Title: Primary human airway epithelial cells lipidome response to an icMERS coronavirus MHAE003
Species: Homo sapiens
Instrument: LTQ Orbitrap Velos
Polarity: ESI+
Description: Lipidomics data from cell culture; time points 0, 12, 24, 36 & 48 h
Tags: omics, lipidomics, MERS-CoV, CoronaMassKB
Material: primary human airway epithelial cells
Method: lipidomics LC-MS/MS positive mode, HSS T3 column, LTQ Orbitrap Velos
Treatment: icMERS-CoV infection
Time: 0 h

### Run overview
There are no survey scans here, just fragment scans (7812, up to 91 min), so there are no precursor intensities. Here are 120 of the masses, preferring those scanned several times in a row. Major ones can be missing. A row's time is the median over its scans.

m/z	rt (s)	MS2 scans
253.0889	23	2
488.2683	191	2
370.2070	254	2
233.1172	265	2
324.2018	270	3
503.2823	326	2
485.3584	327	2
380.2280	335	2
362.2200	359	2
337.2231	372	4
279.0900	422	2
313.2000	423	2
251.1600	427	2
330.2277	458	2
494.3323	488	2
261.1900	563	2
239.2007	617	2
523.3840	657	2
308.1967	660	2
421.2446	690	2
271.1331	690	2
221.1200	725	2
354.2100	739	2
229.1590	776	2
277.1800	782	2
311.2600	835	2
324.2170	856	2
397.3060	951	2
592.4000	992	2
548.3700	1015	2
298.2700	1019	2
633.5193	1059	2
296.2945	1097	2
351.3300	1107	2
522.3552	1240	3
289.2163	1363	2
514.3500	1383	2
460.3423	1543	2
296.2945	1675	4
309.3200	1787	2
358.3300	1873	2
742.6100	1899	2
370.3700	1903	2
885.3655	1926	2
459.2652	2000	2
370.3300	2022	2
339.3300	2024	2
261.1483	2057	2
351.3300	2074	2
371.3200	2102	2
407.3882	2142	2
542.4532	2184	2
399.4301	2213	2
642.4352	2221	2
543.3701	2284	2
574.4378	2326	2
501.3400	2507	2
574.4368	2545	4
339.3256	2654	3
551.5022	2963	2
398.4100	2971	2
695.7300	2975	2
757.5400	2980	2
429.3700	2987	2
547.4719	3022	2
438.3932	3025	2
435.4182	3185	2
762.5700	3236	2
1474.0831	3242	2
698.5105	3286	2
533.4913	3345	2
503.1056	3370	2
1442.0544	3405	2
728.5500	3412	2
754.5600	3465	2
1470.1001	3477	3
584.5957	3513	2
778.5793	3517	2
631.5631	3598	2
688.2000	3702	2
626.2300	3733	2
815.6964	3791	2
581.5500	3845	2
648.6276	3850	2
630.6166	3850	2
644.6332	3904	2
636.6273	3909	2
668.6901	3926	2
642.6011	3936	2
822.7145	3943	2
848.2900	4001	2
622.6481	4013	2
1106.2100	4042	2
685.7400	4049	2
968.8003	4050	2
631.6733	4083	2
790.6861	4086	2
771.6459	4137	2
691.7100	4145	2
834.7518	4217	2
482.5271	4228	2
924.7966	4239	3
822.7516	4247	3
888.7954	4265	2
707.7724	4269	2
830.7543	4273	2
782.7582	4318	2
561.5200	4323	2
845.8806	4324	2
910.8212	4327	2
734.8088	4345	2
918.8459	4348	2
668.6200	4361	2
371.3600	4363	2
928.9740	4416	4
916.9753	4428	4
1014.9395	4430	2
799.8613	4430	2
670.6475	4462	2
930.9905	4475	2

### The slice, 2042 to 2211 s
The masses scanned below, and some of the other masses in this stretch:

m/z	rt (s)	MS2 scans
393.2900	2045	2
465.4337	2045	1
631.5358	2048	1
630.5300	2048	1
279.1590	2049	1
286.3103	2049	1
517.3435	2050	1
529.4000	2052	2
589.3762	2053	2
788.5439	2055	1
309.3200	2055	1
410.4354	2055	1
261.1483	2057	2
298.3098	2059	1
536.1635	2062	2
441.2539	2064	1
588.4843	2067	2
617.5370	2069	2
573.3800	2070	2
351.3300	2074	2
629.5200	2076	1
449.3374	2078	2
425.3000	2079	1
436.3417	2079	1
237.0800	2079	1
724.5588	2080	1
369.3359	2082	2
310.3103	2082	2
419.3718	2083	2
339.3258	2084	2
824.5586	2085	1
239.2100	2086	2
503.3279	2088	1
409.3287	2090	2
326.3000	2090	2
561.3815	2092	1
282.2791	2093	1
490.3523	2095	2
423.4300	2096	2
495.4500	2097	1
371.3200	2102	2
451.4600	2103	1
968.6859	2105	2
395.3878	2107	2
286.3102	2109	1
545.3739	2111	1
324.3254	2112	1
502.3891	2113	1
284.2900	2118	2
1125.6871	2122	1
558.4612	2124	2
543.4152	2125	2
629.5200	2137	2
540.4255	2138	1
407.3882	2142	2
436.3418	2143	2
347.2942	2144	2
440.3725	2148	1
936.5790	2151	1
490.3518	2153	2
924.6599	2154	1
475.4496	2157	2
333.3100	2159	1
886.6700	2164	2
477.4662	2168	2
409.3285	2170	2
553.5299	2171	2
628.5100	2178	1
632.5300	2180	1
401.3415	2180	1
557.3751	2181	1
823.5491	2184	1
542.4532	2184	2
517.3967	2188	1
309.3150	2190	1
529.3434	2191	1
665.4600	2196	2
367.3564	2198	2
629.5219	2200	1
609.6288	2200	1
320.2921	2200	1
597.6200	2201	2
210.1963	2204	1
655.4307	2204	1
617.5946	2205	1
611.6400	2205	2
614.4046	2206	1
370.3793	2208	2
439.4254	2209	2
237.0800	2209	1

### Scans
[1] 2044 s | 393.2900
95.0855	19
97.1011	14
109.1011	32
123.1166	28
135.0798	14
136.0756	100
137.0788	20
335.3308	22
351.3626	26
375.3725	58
Fragments with one fitting formula: 123.1166 C9H15+, 109.1011 C8H13+, 97.1011 C7H13+, 95.0855 C7H11+.

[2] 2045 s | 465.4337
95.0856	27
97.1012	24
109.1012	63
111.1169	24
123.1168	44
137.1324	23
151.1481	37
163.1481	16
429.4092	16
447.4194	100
C30H57O3+; most likely C30H56O3 as [M+H]+. No structure assigned. Estimated probability 0.75.
Peak formulas, by exact mass: m/z 447.4194 C30H55O2+ (loss of H2O); m/z 429.4092 C30H53O+ (loss of 2 H2O); m/z 163.1481 C12H19+; m/z 151.1481 C11H19+; m/z 137.1324 C10H17+; m/z 123.1168 C9H15+; m/z 111.1169 C8H15+; m/z 109.1012 C8H13+; m/z 97.1012 C7H13+; m/z 95.0856 C7H11+

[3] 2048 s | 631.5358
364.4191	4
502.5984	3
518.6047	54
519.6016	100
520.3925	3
Reads as inorganic or metal-containing ion. A better scan would help confirm this. Estimated probability 0.78.

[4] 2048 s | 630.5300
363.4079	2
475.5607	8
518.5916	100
Reads as inorganic or metal-containing ion. Estimated probability 0.80.

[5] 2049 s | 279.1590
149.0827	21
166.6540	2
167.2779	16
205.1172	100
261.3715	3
Best ion formula, uncertain: C16H23O4+. Some main peaks are unassigned, so the spectrum may be mixed.

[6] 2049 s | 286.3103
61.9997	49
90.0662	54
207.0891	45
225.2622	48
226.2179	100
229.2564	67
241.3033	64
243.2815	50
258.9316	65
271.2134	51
Best ion formula, uncertain: C18H40NO+. A better scan would help confirm this. Some main peaks are unassigned, so the spectrum may be mixed.

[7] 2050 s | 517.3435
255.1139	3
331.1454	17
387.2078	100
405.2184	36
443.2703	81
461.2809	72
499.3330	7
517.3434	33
Neutral losses: C4H8 to 461.2809. Ranked ion formulas (unconfirmed): C31H50O4P+ 0.46; C33H45N2O3+ 0.11.

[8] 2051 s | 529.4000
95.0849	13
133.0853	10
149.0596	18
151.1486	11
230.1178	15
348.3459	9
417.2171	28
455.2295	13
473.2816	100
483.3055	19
Fragments with one fitting formula: 151.1486 C11H19+, 95.0849 C7H11+.

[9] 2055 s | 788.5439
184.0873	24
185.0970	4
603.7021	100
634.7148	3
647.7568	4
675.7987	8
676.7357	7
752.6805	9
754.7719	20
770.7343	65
Best ion formula, uncertain: C42H79NO10P+. Some main peaks are unassigned, so the spectrum may be mixed.

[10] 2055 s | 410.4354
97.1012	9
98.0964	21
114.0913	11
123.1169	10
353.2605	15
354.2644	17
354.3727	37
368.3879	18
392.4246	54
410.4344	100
C27H56NO+; most likely C27H55NO as [M+H]+. No structure assigned. Estimated probability 0.86.
Peak formulas, by exact mass: m/z 410.4344 C27H56NO+ (precursor); m/z 392.4246 C27H54N+ (loss of H2O); m/z 368.3879 C24H50NO+ (loss of C3H6); m/z 354.3727 C23H48NO+ (loss of C4H8); m/z 123.1169 C9H15+; m/z 114.0913 C6H12NO+; m/z 98.0964 C6H12N+; m/z 97.1012 C7H13+

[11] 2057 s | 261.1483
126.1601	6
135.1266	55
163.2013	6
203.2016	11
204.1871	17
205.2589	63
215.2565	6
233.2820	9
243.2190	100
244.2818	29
Ion formula C16H21O3+; adduct and structure open. A better scan would help confirm this. Some main peaks are unassigned, so the spectrum may be mixed.

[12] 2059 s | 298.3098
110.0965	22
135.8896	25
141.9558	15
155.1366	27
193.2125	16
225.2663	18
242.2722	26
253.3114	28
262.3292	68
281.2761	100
Ion formula C19H40NO+; adduct and structure open. Some main peaks are unassigned, so the spectrum may be mixed.

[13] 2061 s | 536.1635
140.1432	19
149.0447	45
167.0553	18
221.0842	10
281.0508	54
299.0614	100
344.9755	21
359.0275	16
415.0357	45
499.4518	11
Fragments with one fitting formula: 140.1432 C9H18N+.

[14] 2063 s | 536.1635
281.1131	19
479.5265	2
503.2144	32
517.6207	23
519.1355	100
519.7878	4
Reads as siloxane background ion. A better scan would help confirm this. Estimated probability 0.93.

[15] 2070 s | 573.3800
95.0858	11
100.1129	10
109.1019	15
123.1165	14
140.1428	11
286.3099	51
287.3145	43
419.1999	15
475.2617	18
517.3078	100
Fragments with one fitting formula: 140.1428 C9H18N+, 123.1165 C9H15+, 109.1019 C8H13+, 100.1129 C6H14N+, 95.0858 C7H11+.

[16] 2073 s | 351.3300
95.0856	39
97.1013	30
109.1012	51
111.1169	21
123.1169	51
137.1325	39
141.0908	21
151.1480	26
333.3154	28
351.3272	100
Fragments with one fitting formula: 151.1480 C11H19+, 137.1325 C10H17+, 123.1169 C9H15+, 111.1169 C8H15+, 109.1012 C8H13+, 97.1013 C7H13+, 95.0856 C7H11+.

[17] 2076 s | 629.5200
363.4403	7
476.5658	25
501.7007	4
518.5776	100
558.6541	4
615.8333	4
Reads as inorganic or metal-containing ion. A better scan would help confirm this. Estimated probability 0.78.

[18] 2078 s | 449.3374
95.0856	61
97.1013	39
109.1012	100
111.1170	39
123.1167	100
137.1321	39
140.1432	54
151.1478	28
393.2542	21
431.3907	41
Fragments with one fitting formula: 151.1478 C11H19+, 140.1432 C9H18N+, 137.1321 C10H17+, 123.1167 C9H15+, 111.1170 C8H15+, 109.1012 C8H13+, 97.1013 C7H13+, 95.0856 C7H11+. Ranked ion formulas (unconfirmed): C26H45N2O4+ 0.47.

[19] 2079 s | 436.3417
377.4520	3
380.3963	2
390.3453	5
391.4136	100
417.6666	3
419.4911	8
Best ion formula, uncertain: C26H46NO4+. A better scan would help confirm this. Some main peaks are unassigned, so the spectrum may be mixed.

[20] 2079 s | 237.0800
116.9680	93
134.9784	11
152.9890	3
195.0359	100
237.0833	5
Reads as inorganic or metal-containing ion. Estimated probability 0.93.

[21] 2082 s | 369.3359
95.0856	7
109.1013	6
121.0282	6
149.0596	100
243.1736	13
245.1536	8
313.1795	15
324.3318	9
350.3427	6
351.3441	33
Best ion formula, uncertain: C23H45O3+. This ion alone may not settle the call.

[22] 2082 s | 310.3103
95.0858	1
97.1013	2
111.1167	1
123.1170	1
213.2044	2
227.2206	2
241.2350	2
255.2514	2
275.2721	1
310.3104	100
C20H40NO+; most likely C20H39NO as [M+H]+. No structure assigned. Estimated probability 0.79.
Peak formulas, by exact mass: m/z 310.3104 C20H40NO+ (precursor); m/z 275.2721 C20H35+ (loss of H2O + NH3); m/z 123.1170 C9H15+; m/z 111.1167 C8H15+; m/z 97.1013 C7H13+; m/z 95.0858 C7H11+

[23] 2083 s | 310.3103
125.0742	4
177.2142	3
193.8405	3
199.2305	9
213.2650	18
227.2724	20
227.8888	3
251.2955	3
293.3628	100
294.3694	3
Best ion formula, uncertain: C20H40NO+. A better scan would help confirm this. Some main peaks are unassigned, so the spectrum may be mixed.

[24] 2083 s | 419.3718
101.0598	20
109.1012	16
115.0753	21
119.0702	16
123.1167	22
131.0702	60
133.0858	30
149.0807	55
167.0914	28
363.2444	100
C24H51O5+; most likely C24H50O5 as [M+H]+. No structure assigned. Estimated probability 0.81.
Possible structures for C24H50O5 [M+H]+ (probability): 19% CC(C)CCCCCCCCCCCCCCCOCC(O)COCC(O)CO; 9% 3-(2-hydroxy-3-octadecoxypropoxy)propane-1,2-diol, CCCCCCCCCCCCCCCCCCOCC(O)COCC(O)CO; 72% other
Peak formulas, by exact mass: m/z 167.0914 C6H15O5+; m/z 149.0807 C6H13O4+; m/z 131.0702 C6H11O3+; m/z 123.1167 C9H15+; m/z 119.0702 C5H11O3+; m/z 115.0753 C6H11O2+; m/z 109.1012 C8H13+; m/z 101.0598 C5H9O2+

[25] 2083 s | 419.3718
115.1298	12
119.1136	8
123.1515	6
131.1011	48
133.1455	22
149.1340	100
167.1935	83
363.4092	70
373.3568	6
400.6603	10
Best ion formula, uncertain: C24H51O5+. A better scan would help confirm this. Some main peaks are unassigned, so the spectrum may be mixed.

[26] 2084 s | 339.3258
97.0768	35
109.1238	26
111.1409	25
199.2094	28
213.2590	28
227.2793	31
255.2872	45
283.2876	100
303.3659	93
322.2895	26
Best ion formula, uncertain: C22H43O2+. Some main peaks are unassigned, so the spectrum may be mixed.

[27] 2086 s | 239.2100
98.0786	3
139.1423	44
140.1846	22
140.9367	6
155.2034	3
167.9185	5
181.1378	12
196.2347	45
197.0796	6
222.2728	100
Ion formula C14H27N2O+; adduct and structure open. A better scan would help confirm this. Some main peaks are unassigned, so the spectrum may be mixed.

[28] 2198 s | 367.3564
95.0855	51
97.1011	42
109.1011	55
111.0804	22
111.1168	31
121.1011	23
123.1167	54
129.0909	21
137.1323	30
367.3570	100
C24H47O2+; most likely C24H46O2 as [M+H]+. No structure assigned. Estimated probability 0.83.
Peak formulas, by exact mass: m/z 367.3570 C24H47O2+ (precursor); m/z 137.1323 C10H17+; m/z 129.0909 C7H13O2+; m/z 123.1167 C9H15+; m/z 121.1011 C9H13+; m/z 111.1168 C8H15+; m/z 111.0804 C7H11O+; m/z 109.1011 C8H13+; m/z 97.1011 C7H13+; m/z 95.0855 C7H11+

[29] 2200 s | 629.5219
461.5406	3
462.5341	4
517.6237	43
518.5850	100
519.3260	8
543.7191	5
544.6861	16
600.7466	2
Reads as inorganic or metal-containing ion. A better scan would help confirm this. Estimated probability 0.78.

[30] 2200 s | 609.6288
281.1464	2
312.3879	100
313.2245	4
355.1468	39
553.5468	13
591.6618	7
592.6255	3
Reads as siloxane background ion. A better scan would help confirm this. Estimated probability 0.93.

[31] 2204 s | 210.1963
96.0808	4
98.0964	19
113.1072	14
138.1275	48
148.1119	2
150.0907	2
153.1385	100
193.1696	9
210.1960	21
C12H24N3+; most likely C12H23N3 as [M+H]+. No structure assigned. Estimated probability 0.85.
Peak formulas, by exact mass: m/z 210.1960 C12H24N3+ (precursor); m/z 193.1696 C12H21N2+ (loss of NH3); m/z 153.1385 C9H17N2+ (loss of C3H7N); m/z 138.1275 C9H16N+ (loss of C3H8N2); m/z 113.1072 C6H13N2+ (loss of C6H11N); m/z 98.0964 C6H12N+; m/z 96.0808 C6H10N+

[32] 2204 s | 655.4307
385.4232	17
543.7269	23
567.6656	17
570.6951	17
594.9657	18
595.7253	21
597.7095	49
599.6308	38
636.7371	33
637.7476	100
Best ion formula, uncertain: C38H59N2O7+. This ion alone may not settle the call. Some main peaks are unassigned, so the spectrum may be mixed.

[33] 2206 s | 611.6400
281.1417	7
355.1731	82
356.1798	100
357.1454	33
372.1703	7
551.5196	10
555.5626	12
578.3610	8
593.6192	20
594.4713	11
Reads as siloxane background ion. A better scan would help confirm this. Estimated probability 0.93.

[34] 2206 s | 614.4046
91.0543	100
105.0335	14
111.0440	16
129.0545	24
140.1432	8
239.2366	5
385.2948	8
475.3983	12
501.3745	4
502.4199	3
C36H56NO7+; most likely C36H52O7 as [M+NH4]+. No structure assigned. Estimated probability 0.86.
Possible structures for C36H52O7 [M+NH4]+ (probability): 18% CCCCCCCCCCCCCCCC(=O)OCC(O)C1OC(c2ccccc2)OC2COC(c3ccccc3)OC21; 10% CC(C)CCCCCCCCCCCCC(=O)OCC(O)C1OC(c2ccccc2)OC2COC(c3ccccc3)OC21; 72% other
Peak formulas, by exact mass: m/z 475.3983 C30H53NO3+•; m/z 385.2948 C22H41O5+; m/z 239.2366 C16H31O+; m/z 129.0545 C6H9O3+; m/z 111.0440 C6H7O2+; m/z 105.0335 C7H5O+; m/z 91.0543 C7H7+

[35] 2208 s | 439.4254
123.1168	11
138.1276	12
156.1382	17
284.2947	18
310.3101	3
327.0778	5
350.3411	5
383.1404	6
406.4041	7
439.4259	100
Tentatively CCCCCCCCCCCCCCCCCC(=O)NC1CC(C)(C)N(O)C(C)(C)C1 or a related isomer (C27H54N2O2, [M+H]+). Estimated probability 0.63. Likely class: Fatty Acyls.
Peak formulas, by exact mass: m/z 439.4259 C27H55N2O2+ (precursor); m/z 350.3411 C23H44NO+ (loss of C4H11NO); m/z 310.3101 C20H40NO+; m/z 284.2947 C18H38NO+; m/z 156.1382 C9H18NO+; m/z 138.1276 C9H16N+; m/z 123.1168 C9H15+

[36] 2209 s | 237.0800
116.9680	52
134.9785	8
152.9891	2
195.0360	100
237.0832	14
Reads as inorganic or metal-containing ion. Estimated probability 0.93.

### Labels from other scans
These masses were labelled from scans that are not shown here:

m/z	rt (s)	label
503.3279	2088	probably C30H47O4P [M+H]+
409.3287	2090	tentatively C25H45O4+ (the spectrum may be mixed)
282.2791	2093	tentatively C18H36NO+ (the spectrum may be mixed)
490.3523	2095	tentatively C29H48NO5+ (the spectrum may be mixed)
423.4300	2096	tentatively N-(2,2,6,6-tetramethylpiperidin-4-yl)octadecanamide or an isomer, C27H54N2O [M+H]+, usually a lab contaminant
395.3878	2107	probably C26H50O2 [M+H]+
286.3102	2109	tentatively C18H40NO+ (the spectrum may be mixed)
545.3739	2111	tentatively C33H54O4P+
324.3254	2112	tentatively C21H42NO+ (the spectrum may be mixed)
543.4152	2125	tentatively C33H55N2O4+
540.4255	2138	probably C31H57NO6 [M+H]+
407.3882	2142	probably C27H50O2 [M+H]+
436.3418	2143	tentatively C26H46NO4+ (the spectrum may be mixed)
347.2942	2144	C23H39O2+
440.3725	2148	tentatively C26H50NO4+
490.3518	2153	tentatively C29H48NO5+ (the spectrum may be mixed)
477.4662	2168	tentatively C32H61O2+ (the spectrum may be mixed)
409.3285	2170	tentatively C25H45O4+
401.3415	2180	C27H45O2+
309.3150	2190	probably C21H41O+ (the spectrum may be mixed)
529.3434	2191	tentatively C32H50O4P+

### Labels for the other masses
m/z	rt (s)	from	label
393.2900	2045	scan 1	unknown
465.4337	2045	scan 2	probably C30H56O3 [M+H]+
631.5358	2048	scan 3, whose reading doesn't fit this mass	unknown
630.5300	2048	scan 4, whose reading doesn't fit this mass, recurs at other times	unknown (perhaps background, or a peak's tail)
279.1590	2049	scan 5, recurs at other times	tentatively C16H23O4+ (the spectrum may be mixed) (perhaps background, or a peak's tail)
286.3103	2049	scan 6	tentatively C18H40NO+ (the spectrum may be mixed)
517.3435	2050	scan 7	unknown
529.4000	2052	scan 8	unknown
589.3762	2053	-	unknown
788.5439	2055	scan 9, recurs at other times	tentatively C42H79NO10P+ (the spectrum may be mixed) (perhaps background, or a peak's tail)
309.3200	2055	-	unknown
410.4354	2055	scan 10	probably C27H55NO [M+H]+
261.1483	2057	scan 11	probably C16H21O3+ (the spectrum may be mixed)
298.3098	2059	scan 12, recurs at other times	probably C19H40NO+ (the spectrum may be mixed) (perhaps background, or a peak's tail)
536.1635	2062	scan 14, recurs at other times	probably a siloxane background ion (perhaps background, or a peak's tail)
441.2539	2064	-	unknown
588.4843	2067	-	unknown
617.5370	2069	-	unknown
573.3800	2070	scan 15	unknown
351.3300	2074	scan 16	unknown
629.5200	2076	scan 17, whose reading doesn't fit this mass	unknown
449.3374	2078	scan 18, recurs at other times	unknown (perhaps background, or a peak's tail)
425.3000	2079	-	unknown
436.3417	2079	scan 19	tentatively C26H46NO4+ (the spectrum may be mixed)
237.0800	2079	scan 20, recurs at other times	probably an inorganic or metal-containing ion (perhaps background, or a peak's tail)
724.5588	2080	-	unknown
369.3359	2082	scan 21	tentatively C23H45O3+
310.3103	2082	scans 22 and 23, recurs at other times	probably C20H39NO [M+H]+ (perhaps background, or a peak's tail)
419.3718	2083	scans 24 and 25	probably C24H50O5 [M+H]+
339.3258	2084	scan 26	tentatively C22H43O2+ (the spectrum may be mixed)
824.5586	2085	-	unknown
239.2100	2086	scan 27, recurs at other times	probably C14H27N2O+ (the spectrum may be mixed) (perhaps background, or a peak's tail)
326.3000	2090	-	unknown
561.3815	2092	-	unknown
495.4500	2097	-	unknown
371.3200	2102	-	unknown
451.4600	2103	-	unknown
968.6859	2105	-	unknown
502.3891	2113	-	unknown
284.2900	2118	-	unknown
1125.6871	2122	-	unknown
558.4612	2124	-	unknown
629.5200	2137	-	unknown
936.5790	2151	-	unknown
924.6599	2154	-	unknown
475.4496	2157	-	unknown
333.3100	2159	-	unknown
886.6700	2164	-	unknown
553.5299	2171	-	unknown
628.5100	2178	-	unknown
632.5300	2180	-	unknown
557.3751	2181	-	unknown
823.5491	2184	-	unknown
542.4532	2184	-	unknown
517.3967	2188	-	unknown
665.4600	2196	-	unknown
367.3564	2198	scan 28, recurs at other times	probably C24H46O2 [M+H]+ (perhaps background, or a peak's tail)
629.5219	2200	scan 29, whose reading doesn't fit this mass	unknown
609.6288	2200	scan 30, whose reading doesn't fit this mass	unknown
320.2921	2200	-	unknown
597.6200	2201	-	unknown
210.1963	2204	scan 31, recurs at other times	probably C12H23N3 [M+H]+ (perhaps background, or a peak's tail)
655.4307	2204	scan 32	tentatively C38H59N2O7+ (the spectrum may be mixed)
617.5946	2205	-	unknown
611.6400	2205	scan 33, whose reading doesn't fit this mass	unknown
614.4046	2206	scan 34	probably C36H52O7 [M+NH4]+
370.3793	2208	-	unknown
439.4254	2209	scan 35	tentatively CCCCCCCCCCCCCCCCCC(=O)NC1CC(C)(C)N(O)C(C)(C)C1 or an isomer, C27H54N2O2 [M+H]+, usually a lab contaminant
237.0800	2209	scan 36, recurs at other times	probably an inorganic or metal-containing ion (perhaps background, or a peak's tail)